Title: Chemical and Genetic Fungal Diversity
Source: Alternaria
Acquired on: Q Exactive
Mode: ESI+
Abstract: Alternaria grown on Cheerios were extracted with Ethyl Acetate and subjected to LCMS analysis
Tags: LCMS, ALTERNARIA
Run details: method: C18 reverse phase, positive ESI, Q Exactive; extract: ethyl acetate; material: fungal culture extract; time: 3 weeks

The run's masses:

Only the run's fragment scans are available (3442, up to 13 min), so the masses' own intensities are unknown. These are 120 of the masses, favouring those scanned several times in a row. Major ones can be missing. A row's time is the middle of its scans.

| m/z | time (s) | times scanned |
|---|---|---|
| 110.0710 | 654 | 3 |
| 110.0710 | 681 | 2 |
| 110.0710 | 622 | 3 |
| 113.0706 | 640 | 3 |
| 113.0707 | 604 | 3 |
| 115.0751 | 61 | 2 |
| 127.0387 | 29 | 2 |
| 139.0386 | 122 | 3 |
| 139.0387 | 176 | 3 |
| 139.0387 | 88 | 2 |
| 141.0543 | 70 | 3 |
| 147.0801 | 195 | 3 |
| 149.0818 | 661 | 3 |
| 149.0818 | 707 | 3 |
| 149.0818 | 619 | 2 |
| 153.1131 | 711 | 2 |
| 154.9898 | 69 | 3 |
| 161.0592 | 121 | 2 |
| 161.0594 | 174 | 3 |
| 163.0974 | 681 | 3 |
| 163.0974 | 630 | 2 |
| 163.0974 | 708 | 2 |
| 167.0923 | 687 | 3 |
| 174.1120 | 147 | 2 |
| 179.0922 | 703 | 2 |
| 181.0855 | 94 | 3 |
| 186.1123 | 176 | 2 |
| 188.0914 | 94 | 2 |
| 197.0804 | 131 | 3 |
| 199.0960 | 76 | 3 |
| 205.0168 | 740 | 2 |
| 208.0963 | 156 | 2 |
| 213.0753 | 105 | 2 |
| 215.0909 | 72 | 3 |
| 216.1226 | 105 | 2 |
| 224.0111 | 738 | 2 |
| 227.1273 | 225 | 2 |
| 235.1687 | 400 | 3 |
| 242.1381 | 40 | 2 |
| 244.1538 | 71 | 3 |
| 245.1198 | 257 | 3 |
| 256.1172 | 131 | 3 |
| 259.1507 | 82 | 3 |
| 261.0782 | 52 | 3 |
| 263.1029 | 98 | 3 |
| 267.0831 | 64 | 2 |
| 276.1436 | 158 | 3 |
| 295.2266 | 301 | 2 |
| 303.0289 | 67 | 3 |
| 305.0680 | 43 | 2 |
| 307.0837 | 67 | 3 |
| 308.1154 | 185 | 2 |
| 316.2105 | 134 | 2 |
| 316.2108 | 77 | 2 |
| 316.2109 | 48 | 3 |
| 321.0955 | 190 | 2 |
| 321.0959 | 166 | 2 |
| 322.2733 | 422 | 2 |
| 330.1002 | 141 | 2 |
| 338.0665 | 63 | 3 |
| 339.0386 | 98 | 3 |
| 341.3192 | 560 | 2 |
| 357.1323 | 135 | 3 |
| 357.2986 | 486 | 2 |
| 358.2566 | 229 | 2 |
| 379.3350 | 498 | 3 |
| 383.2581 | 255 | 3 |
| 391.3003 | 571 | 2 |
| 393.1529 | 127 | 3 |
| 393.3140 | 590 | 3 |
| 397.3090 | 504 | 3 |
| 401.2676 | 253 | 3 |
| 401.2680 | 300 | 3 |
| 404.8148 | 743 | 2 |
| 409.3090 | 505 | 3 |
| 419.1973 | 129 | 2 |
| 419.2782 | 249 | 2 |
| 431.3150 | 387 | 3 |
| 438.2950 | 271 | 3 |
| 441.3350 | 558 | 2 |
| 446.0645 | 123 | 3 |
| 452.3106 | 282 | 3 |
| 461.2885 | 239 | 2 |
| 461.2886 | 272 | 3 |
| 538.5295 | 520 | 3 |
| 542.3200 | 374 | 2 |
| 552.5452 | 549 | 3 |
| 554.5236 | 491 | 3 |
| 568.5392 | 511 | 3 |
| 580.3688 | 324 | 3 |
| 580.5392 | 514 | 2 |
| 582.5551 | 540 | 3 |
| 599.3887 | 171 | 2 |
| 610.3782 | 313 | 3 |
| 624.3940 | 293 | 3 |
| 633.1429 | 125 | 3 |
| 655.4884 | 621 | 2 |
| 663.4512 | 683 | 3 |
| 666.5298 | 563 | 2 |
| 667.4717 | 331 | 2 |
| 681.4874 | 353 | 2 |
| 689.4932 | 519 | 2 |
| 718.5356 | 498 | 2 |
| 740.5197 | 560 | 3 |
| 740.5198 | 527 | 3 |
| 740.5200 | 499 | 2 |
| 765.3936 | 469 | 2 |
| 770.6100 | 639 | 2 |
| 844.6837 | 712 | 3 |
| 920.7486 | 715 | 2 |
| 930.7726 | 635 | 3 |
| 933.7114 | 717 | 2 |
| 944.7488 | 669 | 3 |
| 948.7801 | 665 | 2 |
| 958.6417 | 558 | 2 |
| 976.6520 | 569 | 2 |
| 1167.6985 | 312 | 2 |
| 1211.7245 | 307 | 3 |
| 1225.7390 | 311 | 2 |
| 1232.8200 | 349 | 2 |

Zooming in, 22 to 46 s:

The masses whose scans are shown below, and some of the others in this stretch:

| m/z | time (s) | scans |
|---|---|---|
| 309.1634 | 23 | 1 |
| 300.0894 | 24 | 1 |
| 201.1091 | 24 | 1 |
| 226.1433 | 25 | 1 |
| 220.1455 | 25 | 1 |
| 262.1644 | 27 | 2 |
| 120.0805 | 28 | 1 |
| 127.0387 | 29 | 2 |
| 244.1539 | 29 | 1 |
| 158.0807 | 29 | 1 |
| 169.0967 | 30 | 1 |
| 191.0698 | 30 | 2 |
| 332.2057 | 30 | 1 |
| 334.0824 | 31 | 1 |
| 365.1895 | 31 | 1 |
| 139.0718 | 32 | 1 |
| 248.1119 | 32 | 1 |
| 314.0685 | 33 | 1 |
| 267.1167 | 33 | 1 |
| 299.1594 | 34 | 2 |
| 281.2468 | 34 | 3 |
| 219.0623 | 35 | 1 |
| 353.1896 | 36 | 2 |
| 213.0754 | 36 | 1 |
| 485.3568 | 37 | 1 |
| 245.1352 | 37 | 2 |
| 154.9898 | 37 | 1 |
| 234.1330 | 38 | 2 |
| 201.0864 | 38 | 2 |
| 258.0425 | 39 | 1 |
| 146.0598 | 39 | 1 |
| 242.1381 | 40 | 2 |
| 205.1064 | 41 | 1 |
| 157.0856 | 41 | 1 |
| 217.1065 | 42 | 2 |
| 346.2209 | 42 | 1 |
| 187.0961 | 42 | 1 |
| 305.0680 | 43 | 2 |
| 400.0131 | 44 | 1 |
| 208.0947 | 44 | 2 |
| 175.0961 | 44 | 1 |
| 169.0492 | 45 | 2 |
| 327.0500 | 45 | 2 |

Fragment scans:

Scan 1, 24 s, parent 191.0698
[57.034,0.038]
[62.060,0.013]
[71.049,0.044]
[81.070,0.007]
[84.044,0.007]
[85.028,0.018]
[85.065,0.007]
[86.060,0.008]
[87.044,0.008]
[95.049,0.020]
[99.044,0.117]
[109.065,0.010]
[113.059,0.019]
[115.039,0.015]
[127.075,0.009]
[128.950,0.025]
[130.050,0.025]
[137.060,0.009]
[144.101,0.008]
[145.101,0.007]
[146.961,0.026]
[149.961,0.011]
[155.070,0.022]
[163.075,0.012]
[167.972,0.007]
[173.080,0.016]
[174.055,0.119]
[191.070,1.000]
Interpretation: Tentative composition C11H11O3+.

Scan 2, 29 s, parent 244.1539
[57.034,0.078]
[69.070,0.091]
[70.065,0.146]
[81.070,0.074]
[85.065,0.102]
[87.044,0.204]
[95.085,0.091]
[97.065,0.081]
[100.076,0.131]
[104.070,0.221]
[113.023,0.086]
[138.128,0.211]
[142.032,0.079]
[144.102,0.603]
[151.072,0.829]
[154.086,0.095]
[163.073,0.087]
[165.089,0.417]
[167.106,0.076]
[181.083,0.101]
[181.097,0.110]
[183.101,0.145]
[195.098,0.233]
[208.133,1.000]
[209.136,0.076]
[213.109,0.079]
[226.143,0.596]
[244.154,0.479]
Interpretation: Tentative composition C12H22NO4+.
Assigned peaks:
m/z 244.154 C12H22NO4+ (precursor)
m/z 226.143 C12H20NO3+ (loss of H2O)
m/z 208.133 C12H18NO2+ (loss of 2 H2O)
m/z 183.101 C10H15O3+ (loss of C2H7NO)
m/z 167.106 C10H15O2+ (loss of C2H7NO2)
m/z 154.086 C8H12NO2+ (loss of C4H10O2)
m/z 144.102 C7H14NO2+
m/z 138.128 C9H16N+
m/z 113.023 C5H5O3+
m/z 104.070 C4H10NO2+
m/z 100.076 C5H10NO+
m/z 97.065 C6H9O+
m/z 95.085 C7H11+
m/z 87.044 C4H7O2+
m/z 85.065 C5H9O+
m/z 81.070 C6H9+
m/z 70.065 C4H8N+
m/z 69.070 C5H9+
m/z 57.034 C3H5O+

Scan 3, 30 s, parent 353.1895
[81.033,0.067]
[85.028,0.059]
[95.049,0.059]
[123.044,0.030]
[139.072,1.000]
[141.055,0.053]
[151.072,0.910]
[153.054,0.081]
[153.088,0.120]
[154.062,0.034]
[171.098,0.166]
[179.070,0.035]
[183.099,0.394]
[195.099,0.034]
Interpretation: Low-mass fragments fit 153.054 C8H9O3+, 141.055 C7H9O3+, 95.049 C6H7O+, 85.028 C4H5O2+, 81.033 C5H5O+. Formula: undetermined. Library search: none.

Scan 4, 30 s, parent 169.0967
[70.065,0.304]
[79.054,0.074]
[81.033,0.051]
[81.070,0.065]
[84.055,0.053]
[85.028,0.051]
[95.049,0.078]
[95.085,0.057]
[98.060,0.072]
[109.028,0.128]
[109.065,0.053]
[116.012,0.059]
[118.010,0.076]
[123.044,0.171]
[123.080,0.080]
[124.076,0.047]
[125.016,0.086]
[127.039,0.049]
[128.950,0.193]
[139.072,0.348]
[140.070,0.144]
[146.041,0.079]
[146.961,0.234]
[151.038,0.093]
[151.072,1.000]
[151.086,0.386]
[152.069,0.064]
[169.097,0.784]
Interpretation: Tentative composition C8H13N2O2+.

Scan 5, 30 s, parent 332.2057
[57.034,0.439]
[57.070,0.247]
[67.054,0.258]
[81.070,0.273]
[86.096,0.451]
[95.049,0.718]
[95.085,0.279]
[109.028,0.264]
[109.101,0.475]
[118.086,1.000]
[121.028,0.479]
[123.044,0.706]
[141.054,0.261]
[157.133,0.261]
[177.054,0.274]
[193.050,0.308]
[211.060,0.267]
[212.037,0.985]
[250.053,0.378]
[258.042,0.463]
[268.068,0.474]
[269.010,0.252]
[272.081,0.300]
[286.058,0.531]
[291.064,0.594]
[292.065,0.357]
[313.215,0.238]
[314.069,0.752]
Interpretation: Tentative composition C16H30NO6+. This scan alone may not settle the call.
Assigned peaks:
m/z 177.054 C10H9O3+
m/z 141.054 C7H9O3+
m/z 123.044 C7H7O2+
m/z 121.028 C7H5O2+
m/z 109.101 C8H13+
m/z 109.028 C6H5O2+
m/z 95.085 C7H11+
m/z 95.049 C6H7O+
m/z 81.070 C6H9+
m/z 67.054 C5H7+
m/z 57.070 C4H9+
m/z 57.034 C3H5O+

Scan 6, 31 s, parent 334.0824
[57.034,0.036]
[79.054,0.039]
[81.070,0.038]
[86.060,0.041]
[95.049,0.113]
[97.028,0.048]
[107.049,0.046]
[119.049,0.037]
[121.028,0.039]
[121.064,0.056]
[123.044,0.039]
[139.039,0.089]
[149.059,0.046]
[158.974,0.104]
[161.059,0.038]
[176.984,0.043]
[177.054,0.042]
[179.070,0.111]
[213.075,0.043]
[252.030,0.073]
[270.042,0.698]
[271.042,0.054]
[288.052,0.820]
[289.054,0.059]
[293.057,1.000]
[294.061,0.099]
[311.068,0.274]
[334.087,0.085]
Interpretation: Low-mass fragments fit 139.039 C7H7O3+, 121.064 C8H9O+, 95.049 C6H7O+. Formula: undetermined. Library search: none.

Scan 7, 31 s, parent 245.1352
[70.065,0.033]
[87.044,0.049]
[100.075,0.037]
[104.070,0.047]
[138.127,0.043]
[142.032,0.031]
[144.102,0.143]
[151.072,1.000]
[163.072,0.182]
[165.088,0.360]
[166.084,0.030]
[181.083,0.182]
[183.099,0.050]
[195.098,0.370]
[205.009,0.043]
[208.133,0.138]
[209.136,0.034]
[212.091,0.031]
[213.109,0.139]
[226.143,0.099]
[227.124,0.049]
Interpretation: Tentative composition C8H17N6O3+. This scan alone may not settle the call.
Chance of each structure for C8H16N6O3 [M+H]+:
COCNc1nc(NCO)nc(NCOC)n1 0.21
COCN(COC)c1nc(N)nc(NCO)n1 0.10
other 0.69
Assigned peaks:
m/z 227.124 C8H15N6O2+ (loss of H2O)
m/z 213.109 C7H13N6O2+ (loss of CH4O)
m/z 195.098 C7H11N6O+
m/z 183.099 C6H11N6O+ (loss of C2H6O2)
m/z 181.083 C6H9N6O+
m/z 165.088 C6H9N6+
m/z 163.072 C6H7N6+
m/z 104.070 C4H10NO2+
m/z 87.044 C4H7O2+

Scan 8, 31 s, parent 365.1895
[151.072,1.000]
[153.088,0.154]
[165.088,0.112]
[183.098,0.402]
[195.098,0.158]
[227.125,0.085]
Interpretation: Formula: undetermined. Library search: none.

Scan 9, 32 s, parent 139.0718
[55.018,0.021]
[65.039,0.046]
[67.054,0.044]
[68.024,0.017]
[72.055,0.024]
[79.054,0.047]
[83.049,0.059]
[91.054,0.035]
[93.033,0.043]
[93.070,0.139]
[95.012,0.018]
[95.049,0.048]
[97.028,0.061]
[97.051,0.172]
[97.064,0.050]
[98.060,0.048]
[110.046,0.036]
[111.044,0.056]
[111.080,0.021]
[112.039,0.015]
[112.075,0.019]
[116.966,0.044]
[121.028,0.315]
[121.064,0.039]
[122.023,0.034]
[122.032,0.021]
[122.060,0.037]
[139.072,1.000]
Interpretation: Composition C4H7N6+; not identified further. This scan alone may not settle the call.

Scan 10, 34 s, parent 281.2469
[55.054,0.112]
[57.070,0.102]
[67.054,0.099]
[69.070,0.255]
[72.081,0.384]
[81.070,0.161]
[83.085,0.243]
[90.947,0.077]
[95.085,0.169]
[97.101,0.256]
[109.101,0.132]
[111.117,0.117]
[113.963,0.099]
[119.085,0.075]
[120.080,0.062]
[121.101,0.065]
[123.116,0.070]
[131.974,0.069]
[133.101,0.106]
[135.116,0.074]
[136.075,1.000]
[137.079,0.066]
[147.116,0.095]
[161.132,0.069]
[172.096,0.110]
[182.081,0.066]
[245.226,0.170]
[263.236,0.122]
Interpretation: Composition C18H33O2+; not identified further.
Assigned peaks:
m/z 263.236 C18H31O+ (loss of H2O)
m/z 245.226 C18H29+ (loss of 2 H2O)
m/z 147.116 C11H15+
m/z 135.116 C10H15+
m/z 133.101 C10H13+
m/z 123.116 C9H15+
m/z 119.085 C9H11+
m/z 111.117 C8H15+
m/z 109.101 C8H13+
m/z 97.101 C7H13+
m/z 95.085 C7H11+
m/z 83.085 C6H11+
m/z 81.070 C6H9+
m/z 69.070 C5H9+
m/z 67.054 C5H7+
m/z 57.070 C4H9+
m/z 55.054 C4H7+

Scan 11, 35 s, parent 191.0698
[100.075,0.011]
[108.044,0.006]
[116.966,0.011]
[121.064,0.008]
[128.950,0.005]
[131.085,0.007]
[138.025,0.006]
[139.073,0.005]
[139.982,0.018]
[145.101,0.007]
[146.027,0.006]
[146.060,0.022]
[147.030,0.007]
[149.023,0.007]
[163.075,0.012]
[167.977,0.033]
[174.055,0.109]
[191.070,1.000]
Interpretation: Tentative composition C11H11O3+. This scan alone may not settle the call.

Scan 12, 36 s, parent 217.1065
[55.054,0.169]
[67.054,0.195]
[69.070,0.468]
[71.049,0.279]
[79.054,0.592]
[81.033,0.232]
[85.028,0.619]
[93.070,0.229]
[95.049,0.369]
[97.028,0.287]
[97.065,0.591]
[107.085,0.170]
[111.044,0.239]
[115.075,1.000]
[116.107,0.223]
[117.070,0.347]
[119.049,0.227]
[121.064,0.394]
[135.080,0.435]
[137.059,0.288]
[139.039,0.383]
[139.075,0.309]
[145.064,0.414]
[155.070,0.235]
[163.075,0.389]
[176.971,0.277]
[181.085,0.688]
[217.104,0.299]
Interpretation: Ion C10H17O5+, likely [M+H]+ of C10H16O5; structure open.
Assigned peaks:
m/z 217.104 C10H17O5+ (precursor)
m/z 181.085 C10H13O3+ (loss of 2 H2O)
m/z 163.075 C10H11O2+ (loss of 3 H2O)
m/z 155.070 C8H11O3+ (loss of C2H6O2)
m/z 145.064 C10H9O+
m/z 139.075 C8H11O2+ (loss of C2H6O3)
m/z 139.039 C7H7O3+
m/z 137.059 C8H9O2+
m/z 135.080 C9H11O+
m/z 121.064 C8H9O+
m/z 119.049 C8H7O+
m/z 117.070 C9H9+
m/z 115.075 C6H11O2+
m/z 111.044 C6H7O2+
m/z 107.085 C8H11+
m/z 97.065 C6H9O+
m/z 97.028 C5H5O2+
m/z 95.049 C6H7O+
m/z 93.070 C7H9+
m/z 85.028 C4H5O2+
m/z 81.033 C5H5O+
m/z 79.054 C6H7+
m/z 71.049 C4H7O+
m/z 69.070 C5H9+
m/z 67.054 C5H7+
m/z 55.054 C4H7+

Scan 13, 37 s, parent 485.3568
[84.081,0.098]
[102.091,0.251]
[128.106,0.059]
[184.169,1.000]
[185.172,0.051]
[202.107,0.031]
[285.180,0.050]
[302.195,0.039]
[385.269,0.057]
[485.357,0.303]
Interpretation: Tentative composition C26H49N2O6+.
Chance of each structure for C26H48N2O6 [M+H]+:
CC1(C)CC(O)CC(C)(C)N1CCOC(=O)CCC(=O)OCCN1C(C)(C)CC(O)CC1(C)C (in silico) 0.16
other 0.84
Assigned peaks:
m/z 485.357 C26H49N2O6+ (precursor)
m/z 385.269 C20H37N2O5+
m/z 285.180 C14H25N2O4+
m/z 184.169 C11H22NO+
m/z 128.106 C7H14NO+
m/z 102.091 C5H12NO+
m/z 84.081 C5H10N+

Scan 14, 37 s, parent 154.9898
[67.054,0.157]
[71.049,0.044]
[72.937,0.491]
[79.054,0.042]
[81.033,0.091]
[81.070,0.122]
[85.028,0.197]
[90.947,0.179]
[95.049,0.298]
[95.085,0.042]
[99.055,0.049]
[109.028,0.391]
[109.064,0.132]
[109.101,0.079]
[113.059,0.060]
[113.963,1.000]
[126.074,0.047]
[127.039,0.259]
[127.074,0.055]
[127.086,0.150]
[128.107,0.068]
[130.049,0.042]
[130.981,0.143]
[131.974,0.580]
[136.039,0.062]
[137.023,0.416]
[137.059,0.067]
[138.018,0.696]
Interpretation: Reads as iron adduct ion (FeC4H7N2O+).

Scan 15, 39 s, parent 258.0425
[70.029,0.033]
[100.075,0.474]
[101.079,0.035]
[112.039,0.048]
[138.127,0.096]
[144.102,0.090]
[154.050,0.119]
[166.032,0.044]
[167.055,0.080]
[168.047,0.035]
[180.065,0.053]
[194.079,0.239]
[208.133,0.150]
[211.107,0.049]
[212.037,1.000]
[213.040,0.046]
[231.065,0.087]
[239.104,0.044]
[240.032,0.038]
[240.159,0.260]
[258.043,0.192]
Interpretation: Tentative composition C10H12NO5S+.

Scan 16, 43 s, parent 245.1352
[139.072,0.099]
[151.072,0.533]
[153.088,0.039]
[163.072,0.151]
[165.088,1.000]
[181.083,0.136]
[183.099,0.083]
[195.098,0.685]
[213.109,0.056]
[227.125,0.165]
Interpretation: Tentative composition C8H17N6O3+.
Assigned peaks:
m/z 227.125 C8H15N6O2+ (loss of H2O)
m/z 213.109 C7H13N6O2+ (loss of CH4O)
m/z 195.098 C7H11N6O+
m/z 183.099 C6H11N6O+ (loss of C2H6O2)
m/z 181.083 C6H9N6O+
m/z 165.088 C6H9N6+
m/z 163.072 C6H7N6+

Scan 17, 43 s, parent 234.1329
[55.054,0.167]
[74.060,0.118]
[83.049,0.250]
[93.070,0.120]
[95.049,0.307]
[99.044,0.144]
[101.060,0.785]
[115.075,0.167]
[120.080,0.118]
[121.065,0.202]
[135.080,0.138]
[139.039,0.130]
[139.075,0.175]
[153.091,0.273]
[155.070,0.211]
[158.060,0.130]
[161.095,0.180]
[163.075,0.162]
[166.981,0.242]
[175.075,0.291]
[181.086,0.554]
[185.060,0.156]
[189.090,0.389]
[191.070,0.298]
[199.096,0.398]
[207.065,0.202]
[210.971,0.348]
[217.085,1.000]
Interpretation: Elutes with scan 12, and together they fit one molecule, C10H16O5, as [M+H]+ there and [M+NH4]+ here. The ion is then C10H20NO5+.
Assigned peaks:
m/z 199.096 C10H15O4+ (loss of H2O + NH3)
m/z 181.086 C10H13O3+ (loss of 2 H2O + NH3)
m/z 163.075 C10H11O2+
m/z 155.070 C8H11O3+
m/z 153.091 C9H13O2+
m/z 139.075 C8H11O2+
m/z 139.039 C7H7O3+
m/z 135.080 C9H11O+
m/z 121.065 C8H9O+
m/z 115.075 C6H11O2+
m/z 101.060 C5H9O2+
m/z 99.044 C5H7O2+
m/z 95.049 C6H7O+
m/z 93.070 C7H9+
m/z 83.049 C5H7O+
m/z 55.054 C4H7+

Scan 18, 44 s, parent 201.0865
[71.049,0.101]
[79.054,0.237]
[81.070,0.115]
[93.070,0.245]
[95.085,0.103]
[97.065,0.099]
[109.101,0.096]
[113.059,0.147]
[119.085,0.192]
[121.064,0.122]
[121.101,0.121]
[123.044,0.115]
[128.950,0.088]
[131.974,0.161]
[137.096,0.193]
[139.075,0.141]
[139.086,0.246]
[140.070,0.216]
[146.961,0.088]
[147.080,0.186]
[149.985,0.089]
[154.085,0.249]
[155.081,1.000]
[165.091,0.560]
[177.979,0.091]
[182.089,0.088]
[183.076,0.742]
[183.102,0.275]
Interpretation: Ion C8H13N2O4+, likely [M+H]+ of C8H12N2O4; structure open.
Assigned peaks:
m/z 183.076 C8H11N2O3+ (loss of H2O)
m/z 155.081 C7H11N2O2+ (loss of CH2O2)
m/z 140.070 C7H10NO2+ (loss of CH3NO2)
m/z 139.086 C7H11N2O+ (loss of CH2O3)
m/z 123.044 C7H7O2+ (loss of CH6N2O2)
m/z 113.059 C6H9O2+ (loss of C2H4N2O2)
m/z 97.065 C6H9O+
m/z 95.085 C7H11+
m/z 93.070 C7H9+
m/z 81.070 C6H9+
m/z 79.054 C6H7+
m/z 71.049 C4H7O+

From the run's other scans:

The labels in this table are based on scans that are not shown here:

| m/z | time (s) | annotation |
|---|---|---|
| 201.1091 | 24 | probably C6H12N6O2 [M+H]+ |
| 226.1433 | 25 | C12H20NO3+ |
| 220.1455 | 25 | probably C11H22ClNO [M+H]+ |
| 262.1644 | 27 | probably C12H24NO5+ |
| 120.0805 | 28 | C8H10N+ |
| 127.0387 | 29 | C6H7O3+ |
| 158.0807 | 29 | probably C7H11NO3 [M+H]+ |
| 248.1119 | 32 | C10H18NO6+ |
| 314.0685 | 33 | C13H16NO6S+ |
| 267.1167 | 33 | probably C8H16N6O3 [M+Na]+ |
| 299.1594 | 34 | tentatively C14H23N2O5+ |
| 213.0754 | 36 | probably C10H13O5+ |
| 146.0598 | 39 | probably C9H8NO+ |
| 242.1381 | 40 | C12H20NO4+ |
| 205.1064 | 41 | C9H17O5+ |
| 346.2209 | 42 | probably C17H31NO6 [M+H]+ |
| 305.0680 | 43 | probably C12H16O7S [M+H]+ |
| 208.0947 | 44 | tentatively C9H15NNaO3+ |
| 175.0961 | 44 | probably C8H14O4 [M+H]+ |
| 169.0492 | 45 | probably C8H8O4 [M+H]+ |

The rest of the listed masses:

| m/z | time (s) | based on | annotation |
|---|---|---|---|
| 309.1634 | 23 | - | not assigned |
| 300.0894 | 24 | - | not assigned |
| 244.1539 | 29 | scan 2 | tentatively C12H22NO4+ |
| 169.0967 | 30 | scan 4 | tentatively C8H13N2O2+ |
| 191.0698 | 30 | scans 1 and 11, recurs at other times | tentatively C11H11O3+ (perhaps background, or a peak's tail) |
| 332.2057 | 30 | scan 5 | tentatively C16H30NO6+ |
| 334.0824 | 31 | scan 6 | not assigned |
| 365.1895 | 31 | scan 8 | not assigned |
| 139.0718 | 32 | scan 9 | probably C4H7N6+ |
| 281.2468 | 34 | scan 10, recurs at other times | C18H33O2+ (perhaps background, or a peak's tail) |
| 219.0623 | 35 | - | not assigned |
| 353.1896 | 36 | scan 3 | not assigned |
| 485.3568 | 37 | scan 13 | tentatively C26H49N2O6+ |
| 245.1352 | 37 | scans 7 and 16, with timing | probably [M+H]+ of the molecule that gives 267.1167 (C8H16N6O3) |
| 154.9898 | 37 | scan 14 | probably an iron adduct ion |
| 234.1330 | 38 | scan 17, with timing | probably [M+NH4]+ of the molecule that gives 217.1065 (C10H16O5) |
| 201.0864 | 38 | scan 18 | probably C8H12N2O4 [M+H]+ |
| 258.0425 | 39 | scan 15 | tentatively C10H12NO5S+ |
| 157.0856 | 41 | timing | probably [M+H-H2O]+ of the molecule that gives 175.0961 (C8H14O4) |
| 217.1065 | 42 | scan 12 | probably C10H16O5 [M+H]+ |
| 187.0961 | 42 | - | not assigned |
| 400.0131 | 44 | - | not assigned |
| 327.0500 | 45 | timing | probably [M+Na]+ of the molecule that gives 305.0680 (C12H16O7S) |

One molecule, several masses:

- At 33 s, 2 masses probably come from one molecule, C8H16N6O3: 267.1167 [M+Na]+ and 245.1352 [M+H]+.
- At 42 s, 2 masses probably come from one molecule, C10H16O5: 217.1065 [M+H]+ and 234.1330 [M+NH4]+.
- At 43 s, 2 masses probably come from one molecule, C12H16O7S: 305.0680 [M+H]+ and 327.0500 [M+Na]+.
- At 44 s, 2 masses probably come from one molecule, C8H14O4: 175.0961 [M+H]+ and 157.0856 [M+H-H2O]+.